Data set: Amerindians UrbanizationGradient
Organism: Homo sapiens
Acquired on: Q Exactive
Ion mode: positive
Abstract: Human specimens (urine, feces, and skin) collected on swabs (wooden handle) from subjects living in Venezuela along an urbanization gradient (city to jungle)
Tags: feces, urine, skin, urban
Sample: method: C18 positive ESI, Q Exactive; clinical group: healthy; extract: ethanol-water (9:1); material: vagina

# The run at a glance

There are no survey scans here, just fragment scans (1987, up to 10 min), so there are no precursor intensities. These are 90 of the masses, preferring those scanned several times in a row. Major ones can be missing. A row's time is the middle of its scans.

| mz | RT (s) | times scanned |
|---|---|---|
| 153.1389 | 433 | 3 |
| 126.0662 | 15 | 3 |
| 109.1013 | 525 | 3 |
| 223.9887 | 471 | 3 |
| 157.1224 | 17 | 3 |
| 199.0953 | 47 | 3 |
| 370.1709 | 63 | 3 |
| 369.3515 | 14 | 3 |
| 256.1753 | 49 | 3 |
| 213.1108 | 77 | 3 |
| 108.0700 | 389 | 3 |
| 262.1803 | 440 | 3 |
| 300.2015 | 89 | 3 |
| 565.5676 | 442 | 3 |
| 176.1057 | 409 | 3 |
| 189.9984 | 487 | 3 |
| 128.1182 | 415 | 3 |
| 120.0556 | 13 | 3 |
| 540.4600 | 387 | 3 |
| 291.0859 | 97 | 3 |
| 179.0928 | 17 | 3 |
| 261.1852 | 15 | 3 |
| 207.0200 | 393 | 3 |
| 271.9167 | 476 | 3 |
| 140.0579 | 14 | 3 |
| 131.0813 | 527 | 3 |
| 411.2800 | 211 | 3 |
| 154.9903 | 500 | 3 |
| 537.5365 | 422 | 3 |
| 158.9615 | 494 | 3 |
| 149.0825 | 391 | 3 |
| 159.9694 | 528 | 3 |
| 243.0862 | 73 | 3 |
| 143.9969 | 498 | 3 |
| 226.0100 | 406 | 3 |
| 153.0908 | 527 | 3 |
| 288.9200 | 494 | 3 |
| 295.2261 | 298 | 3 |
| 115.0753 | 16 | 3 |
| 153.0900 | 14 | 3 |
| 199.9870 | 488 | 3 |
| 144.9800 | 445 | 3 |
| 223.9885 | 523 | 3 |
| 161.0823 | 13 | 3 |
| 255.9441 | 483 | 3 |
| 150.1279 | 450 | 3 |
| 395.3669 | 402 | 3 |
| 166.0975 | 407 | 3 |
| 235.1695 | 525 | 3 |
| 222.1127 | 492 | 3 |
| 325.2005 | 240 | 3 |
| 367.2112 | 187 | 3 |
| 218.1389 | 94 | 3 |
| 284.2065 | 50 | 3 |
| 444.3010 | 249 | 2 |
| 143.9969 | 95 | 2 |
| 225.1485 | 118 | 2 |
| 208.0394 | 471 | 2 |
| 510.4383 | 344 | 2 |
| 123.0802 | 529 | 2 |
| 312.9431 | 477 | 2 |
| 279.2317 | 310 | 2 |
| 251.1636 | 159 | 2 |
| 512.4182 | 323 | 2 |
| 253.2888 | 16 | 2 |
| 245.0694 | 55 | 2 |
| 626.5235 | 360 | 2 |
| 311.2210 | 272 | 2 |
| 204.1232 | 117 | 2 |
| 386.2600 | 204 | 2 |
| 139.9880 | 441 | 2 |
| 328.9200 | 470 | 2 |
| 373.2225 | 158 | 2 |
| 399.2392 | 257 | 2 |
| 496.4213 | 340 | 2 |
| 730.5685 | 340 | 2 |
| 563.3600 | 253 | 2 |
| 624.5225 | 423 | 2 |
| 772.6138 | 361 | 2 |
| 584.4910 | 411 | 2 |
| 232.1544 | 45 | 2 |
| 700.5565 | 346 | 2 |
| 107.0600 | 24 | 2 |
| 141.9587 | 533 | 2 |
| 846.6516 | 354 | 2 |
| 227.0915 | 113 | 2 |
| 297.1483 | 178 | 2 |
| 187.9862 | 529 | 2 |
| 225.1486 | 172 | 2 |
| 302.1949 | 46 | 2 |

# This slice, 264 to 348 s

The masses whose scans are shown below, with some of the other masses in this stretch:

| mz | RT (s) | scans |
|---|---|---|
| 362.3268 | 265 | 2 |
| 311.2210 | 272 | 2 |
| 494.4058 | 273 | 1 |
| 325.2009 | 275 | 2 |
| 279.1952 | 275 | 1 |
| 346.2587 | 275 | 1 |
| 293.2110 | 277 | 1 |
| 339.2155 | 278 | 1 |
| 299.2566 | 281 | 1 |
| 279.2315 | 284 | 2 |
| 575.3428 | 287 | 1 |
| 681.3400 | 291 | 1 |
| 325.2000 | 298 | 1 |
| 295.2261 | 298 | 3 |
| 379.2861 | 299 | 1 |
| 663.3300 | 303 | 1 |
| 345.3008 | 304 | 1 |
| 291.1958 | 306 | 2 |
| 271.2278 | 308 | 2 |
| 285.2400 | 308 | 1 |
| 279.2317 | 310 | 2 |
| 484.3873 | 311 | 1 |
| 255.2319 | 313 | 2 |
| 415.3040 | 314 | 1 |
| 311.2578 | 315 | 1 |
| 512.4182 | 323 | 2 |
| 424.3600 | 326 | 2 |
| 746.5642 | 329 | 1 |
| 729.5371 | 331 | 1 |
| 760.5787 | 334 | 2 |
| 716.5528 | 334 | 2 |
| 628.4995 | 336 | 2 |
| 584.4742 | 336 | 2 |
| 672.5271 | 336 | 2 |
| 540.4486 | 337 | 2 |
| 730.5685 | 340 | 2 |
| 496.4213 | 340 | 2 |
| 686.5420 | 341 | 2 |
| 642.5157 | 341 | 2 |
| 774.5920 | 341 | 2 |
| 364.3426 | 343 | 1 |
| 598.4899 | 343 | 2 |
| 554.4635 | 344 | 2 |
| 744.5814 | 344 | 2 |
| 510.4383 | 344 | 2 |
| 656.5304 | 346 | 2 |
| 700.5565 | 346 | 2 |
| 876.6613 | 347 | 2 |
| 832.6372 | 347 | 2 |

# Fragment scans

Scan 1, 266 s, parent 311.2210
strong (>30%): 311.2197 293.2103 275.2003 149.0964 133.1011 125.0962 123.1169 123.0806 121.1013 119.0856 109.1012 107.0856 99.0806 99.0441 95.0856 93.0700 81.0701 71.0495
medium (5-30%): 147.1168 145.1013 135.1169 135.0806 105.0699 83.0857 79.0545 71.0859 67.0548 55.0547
Peaks explained: 293.2103 C18H29O3+, 275.2003 C18H27O2+, 107.0856 C8H11+, 99.0441 C5H7O2+. Level 4: C18H31O4+.

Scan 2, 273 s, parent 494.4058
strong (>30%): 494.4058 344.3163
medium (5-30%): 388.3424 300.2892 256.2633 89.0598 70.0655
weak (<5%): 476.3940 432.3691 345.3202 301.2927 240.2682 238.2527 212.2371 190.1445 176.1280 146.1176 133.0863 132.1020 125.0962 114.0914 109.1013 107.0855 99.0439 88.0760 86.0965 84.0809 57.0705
Fragments: 344.3163 C20H42NO3+, 300.2892 C18H38NO2+. Likely formula C26H55NO7 ([M+H]+, ion C26H56NO7+). Confidence 0.93.
Structure candidates for C26H55NO7 [M+H]+, most likely first:
  0.22 CCCCCCCCCCCCN(CCOCCOCCO)CCOCCOCCOCCO (in silico)
  0.78 not listed

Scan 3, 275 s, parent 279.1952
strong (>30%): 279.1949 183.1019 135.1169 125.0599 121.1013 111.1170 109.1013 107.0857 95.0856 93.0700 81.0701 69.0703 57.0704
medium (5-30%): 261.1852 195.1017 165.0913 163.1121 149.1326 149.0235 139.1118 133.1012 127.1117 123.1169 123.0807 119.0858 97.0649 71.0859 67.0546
Fragment formulas: 125.0599 C7H9O2+, 111.1170 C8H15+, 95.0856 C7H11+, 69.0703 C5H9+. Composition C17H27O3+; not identified further. Confidence 0.99.

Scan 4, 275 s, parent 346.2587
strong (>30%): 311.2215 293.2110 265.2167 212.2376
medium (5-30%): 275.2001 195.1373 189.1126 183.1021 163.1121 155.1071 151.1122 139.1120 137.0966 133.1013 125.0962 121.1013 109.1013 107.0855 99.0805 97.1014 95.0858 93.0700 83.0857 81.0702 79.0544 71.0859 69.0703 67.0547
Fragment formulas: 311.2215 C18H31O4+, 293.2110 C18H29O3+, 212.2376 C14H30N+. Composition C18H36NO5+; not identified further. Confidence 1.00.

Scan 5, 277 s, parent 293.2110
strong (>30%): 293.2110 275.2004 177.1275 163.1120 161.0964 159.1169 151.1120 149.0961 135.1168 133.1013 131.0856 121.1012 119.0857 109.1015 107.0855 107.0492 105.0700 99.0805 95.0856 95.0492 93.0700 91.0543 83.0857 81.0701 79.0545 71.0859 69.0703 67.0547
Composition C18H29O3+; not identified further. Confidence 1.00.

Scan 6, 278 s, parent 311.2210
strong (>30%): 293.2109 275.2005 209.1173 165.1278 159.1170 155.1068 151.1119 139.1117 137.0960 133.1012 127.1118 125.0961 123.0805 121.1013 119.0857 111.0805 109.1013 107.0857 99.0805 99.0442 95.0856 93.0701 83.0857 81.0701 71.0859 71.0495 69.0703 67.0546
Fragment formulas: 275.2005 C18H27O2+, 127.1118 C8H15O+, 99.0442 C5H7O2+, 95.0856 C7H11+. Composition C18H31O4+; not identified further. Confidence 1.00.

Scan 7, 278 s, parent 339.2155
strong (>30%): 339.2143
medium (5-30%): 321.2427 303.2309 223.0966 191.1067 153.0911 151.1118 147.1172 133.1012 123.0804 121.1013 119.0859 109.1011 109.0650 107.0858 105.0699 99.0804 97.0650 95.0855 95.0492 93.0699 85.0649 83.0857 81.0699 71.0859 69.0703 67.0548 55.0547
Assigned product ions: 109.1011 C8H13+, 107.0858 C8H11+, 95.0855 C7H11+, 81.0699 C6H9+. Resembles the [M+H-H2O]+ spectrum of FA 18:3;O2 (m/z 293.2111); the precursor differs by +CH2O2. (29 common, 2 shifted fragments) Ion formula C19H31O5+. Treat the relationship as a lead only.

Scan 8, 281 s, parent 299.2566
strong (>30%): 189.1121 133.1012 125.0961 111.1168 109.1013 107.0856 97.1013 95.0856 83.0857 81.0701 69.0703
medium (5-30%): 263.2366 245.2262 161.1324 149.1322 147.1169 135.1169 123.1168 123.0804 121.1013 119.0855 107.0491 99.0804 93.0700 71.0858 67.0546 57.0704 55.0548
Fragment formulas: 97.1013 C7H13+, 83.0857 C6H11+, 81.0701 C6H9+, 69.0703 C5H9+. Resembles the [M+H]+ spectrum of FA 18:2 (m/z 281.2475); the precursor differs by +H2O. (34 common, 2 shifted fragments) That gives C18H35O3+. Reads as water added: a hydrated form, or a less dehydrated ion of the same compound. The scaffold is a hypothesis.

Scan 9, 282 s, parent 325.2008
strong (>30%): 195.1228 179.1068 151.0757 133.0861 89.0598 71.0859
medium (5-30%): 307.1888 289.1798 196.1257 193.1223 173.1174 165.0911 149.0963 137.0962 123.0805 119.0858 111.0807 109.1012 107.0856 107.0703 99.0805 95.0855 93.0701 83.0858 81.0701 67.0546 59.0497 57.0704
Assigned product ions: 195.1228 C8H19O5+, 71.0859 C5H11+. Composition C18H29O5+; not identified further. Confidence 0.99.

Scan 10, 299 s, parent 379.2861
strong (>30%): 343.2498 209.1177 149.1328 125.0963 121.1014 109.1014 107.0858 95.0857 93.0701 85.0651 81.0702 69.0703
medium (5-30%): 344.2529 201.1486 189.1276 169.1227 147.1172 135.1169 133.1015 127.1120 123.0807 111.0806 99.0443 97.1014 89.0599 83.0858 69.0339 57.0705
Fragments: 125.0963 C8H13O+, 109.1014 C8H13+, 95.0857 C7H11+. Tentative composition C23H39O4+. Confidence 0.78.

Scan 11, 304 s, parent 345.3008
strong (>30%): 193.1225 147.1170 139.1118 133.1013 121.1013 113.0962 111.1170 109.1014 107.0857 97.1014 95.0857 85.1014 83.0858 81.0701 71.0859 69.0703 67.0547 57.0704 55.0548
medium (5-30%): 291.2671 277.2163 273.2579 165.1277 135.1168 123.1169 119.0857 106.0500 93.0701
Assigned ions: 97.1014 C7H13+, 95.0857 C7H11+, 69.0703 C5H9+. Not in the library, but it fragments like FA 18:1;O2 offset by +30.0470 = +C2H6. (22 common, 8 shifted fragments) Ion C20H41O4+, neutral C20H40O4. The formula is firmer than the structure.

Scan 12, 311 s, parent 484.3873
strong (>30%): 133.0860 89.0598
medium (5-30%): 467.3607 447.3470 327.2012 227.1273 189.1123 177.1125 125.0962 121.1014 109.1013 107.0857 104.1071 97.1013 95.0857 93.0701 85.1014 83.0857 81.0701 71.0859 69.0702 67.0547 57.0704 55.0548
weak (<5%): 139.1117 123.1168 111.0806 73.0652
Assigned ions: 133.0860 C6H13O3+, 89.0598 C4H9O2+. Likely formula C24H50O8 ([M+NH4]+, ion C24H54NO8+). Confidence 0.94. Likely class: Organooxygen compounds.
Structure candidates for C24H50O8 [M+NH4]+, most likely first:
  0.50 CCCCCCCCCCOCCOCCOCCOCCOCCOCCOCCO
  0.50 not listed

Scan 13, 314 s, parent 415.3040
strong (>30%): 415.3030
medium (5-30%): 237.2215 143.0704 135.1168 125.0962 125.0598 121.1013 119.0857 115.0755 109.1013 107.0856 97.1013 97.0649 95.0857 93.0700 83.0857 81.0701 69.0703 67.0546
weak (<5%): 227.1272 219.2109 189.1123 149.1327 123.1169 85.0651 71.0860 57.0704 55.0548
Likely formula C21H44O6 ([M+Na]+, ion C21H44NaO6+). Another ion of the same compound would help confirm this. Confidence 0.92.

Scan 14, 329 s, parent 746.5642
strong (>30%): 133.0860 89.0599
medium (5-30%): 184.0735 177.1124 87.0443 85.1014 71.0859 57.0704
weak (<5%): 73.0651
Assigned product ions: 177.1124 C8H17O4+, 133.0860 C6H13O3+, 89.0599 C4H9O2+, 85.1014 C6H13+, 71.0859 C5H11+, 57.0704 C4H9+. Likely formula C37H76O13 ([M+NH4]+, ion C37H80NO13+). Confidence 0.93.
Structure candidates for C37H76O13 [M+NH4]+, most likely first:
  0.43 CCCCCCCCCCCCCOCCOCCOCCOCCOCCOCCOCCOCCOCCOCCOCCOCCO
  0.05 CC(C)CCCCCCCCCCOCCOCCOCCOCCOCCOCCOCCOCCOCCOCCOCCOCCO
  0.52 not listed

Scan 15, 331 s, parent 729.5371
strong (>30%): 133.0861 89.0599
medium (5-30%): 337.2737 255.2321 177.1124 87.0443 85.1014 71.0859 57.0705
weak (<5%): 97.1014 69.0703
Comes out with scan 14, and the two masses fit one molecule, C37H76O13, as [M+NH4]+ there and [M+H]+ here. So this ion is probably C37H77O13+.

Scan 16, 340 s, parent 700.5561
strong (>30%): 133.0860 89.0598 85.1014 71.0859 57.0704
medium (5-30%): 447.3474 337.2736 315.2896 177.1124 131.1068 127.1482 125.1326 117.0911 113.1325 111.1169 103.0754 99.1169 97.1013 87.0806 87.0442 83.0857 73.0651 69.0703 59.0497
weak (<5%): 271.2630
Assigned product ions: 133.0860 C6H13O3+, 89.0598 C4H9O2+, 87.0442 C4H7O2+, 85.1014 C6H13+, 71.0859 C5H11+, 57.0704 C4H9+. Likely formula C36H74O11 ([M+NH4]+, ion C36H78NO11+). Confidence 0.95.
Structure candidates for C36H74O11 [M+NH4]+, most likely first:
  0.11 CCCCCCCCCCCCCOCCOCCOCCOCCOCCOCCOCCOCCOCCOCCOC(C)C
  0.08 CCCCCCCCCCCCCOCC(C)OCC(C)OCC(C)OCCOCCOCCOCCOCCOCCOCCO
  0.05 CCCCCCCCCCCCCCCCOCCOCCOCCOCCOCCOCCOCCOCCOCCOCCO
  0.76 not listed

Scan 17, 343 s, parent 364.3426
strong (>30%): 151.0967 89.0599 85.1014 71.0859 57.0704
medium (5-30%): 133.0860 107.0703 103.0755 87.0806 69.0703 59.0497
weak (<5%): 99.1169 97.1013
Peaks explained: 151.0967 C6H15O4+, 103.0755 C5H11O2+, 85.1014 C6H13+, 71.0859 C5H11+, 59.0497 C3H7O+, 57.0704 C4H9+. Likely formula C20H42O4 ([M+NH4]+, ion C20H46NO4+). Confidence 0.97.
Structure candidates for C20H42O4 [M+NH4]+, most likely first:
  0.44 2-[2-(2-tetradecoxyethoxy)ethoxy]ethanol, CCCCCCCCCCCCCCOCCOCCOCCO
  0.56 not listed

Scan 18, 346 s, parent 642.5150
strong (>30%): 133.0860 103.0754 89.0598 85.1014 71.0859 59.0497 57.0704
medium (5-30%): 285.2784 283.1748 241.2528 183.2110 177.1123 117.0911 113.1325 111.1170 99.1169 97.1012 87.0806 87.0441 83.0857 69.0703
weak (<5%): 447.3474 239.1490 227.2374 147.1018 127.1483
Peaks explained: 71.0859 C5H11+, 57.0704 C4H9+. Likely formula C33H68O10 ([M+NH4]+, ion C33H72NO10+). Confidence 0.95.

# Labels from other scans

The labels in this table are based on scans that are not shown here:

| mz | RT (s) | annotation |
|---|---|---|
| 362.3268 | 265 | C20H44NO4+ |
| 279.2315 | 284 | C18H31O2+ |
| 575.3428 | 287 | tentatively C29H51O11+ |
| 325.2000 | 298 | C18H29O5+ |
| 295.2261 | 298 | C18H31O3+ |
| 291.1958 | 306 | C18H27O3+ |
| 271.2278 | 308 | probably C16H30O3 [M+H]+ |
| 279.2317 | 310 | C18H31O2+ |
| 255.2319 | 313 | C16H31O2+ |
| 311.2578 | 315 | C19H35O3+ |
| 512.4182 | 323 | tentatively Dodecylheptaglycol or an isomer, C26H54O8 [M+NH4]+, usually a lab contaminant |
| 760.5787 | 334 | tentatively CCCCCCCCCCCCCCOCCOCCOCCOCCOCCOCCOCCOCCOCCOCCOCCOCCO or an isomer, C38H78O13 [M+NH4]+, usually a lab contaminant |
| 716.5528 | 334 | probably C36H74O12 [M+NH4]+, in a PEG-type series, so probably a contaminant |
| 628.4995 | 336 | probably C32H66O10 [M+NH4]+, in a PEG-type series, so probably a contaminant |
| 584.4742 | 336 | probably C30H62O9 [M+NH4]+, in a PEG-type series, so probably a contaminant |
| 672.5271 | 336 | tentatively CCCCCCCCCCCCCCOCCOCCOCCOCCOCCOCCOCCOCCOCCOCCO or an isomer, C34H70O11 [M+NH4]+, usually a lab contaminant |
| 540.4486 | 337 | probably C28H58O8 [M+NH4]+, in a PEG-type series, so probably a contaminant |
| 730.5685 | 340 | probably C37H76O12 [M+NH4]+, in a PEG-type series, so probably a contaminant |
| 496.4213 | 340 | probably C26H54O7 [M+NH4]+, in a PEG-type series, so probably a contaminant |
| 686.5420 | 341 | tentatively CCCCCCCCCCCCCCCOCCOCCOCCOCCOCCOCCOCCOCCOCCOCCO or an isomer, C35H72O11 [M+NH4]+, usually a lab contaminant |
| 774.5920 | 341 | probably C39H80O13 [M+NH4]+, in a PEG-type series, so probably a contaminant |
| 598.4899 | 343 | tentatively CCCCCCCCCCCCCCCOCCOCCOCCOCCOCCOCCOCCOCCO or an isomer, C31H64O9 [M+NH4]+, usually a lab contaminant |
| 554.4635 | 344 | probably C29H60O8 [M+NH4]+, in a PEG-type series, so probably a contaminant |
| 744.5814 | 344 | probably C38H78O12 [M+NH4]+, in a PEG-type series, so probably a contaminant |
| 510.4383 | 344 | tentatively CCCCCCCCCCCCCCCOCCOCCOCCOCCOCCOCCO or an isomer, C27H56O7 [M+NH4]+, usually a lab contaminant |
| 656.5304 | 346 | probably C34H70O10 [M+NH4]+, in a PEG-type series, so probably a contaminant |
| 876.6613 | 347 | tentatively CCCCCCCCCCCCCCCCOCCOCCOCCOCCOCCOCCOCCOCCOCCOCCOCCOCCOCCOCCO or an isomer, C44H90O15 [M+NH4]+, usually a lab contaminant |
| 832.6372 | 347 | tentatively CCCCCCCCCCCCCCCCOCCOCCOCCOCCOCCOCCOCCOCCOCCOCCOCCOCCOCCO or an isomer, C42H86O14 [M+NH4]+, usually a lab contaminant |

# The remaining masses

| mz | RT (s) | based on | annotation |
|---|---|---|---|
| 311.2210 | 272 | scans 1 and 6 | C18H31O4+ |
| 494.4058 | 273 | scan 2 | probably C26H55NO7 [M+H]+ |
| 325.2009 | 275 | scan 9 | C18H29O5+ |
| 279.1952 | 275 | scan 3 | C17H27O3+ |
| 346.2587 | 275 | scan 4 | C18H36NO5+ |
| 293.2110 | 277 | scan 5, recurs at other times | C18H29O3+ (perhaps background, or a peak's tail) |
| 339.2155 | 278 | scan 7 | C19H31O5+ |
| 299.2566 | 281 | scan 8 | C18H35O3+ |
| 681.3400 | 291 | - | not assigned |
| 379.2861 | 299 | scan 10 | tentatively C23H39O4+ |
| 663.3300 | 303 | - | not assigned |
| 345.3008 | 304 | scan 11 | C20H41O4+ |
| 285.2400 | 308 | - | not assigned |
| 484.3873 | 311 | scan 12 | probably C24H50O8 [M+NH4]+ |
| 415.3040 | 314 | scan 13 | probably C21H44O6 [M+Na]+ |
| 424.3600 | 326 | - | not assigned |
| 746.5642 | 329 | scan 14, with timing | probably [M+NH4]+ of the molecule that gives 729.5371 (C37H76O13), in a PEG-type series, so probably a contaminant |
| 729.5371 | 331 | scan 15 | probably C37H76O13 [M+H]+, in a PEG-type series, so probably a contaminant |
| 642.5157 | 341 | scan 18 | probably C33H68O10 [M+NH4]+, in a PEG-type series, so probably a contaminant |
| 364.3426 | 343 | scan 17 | probably C20H42O4 [M+NH4]+, in a PEG-type series, so probably a contaminant |
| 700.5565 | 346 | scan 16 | probably C36H74O11 [M+NH4]+, in a PEG-type series, so probably a contaminant |

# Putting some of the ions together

- At 331 s, 2 masses probably come from one molecule, C37H76O13, in a PEG-type series, so probably a contaminant: 729.5371 [M+H]+ and 746.5642 [M+NH4]+.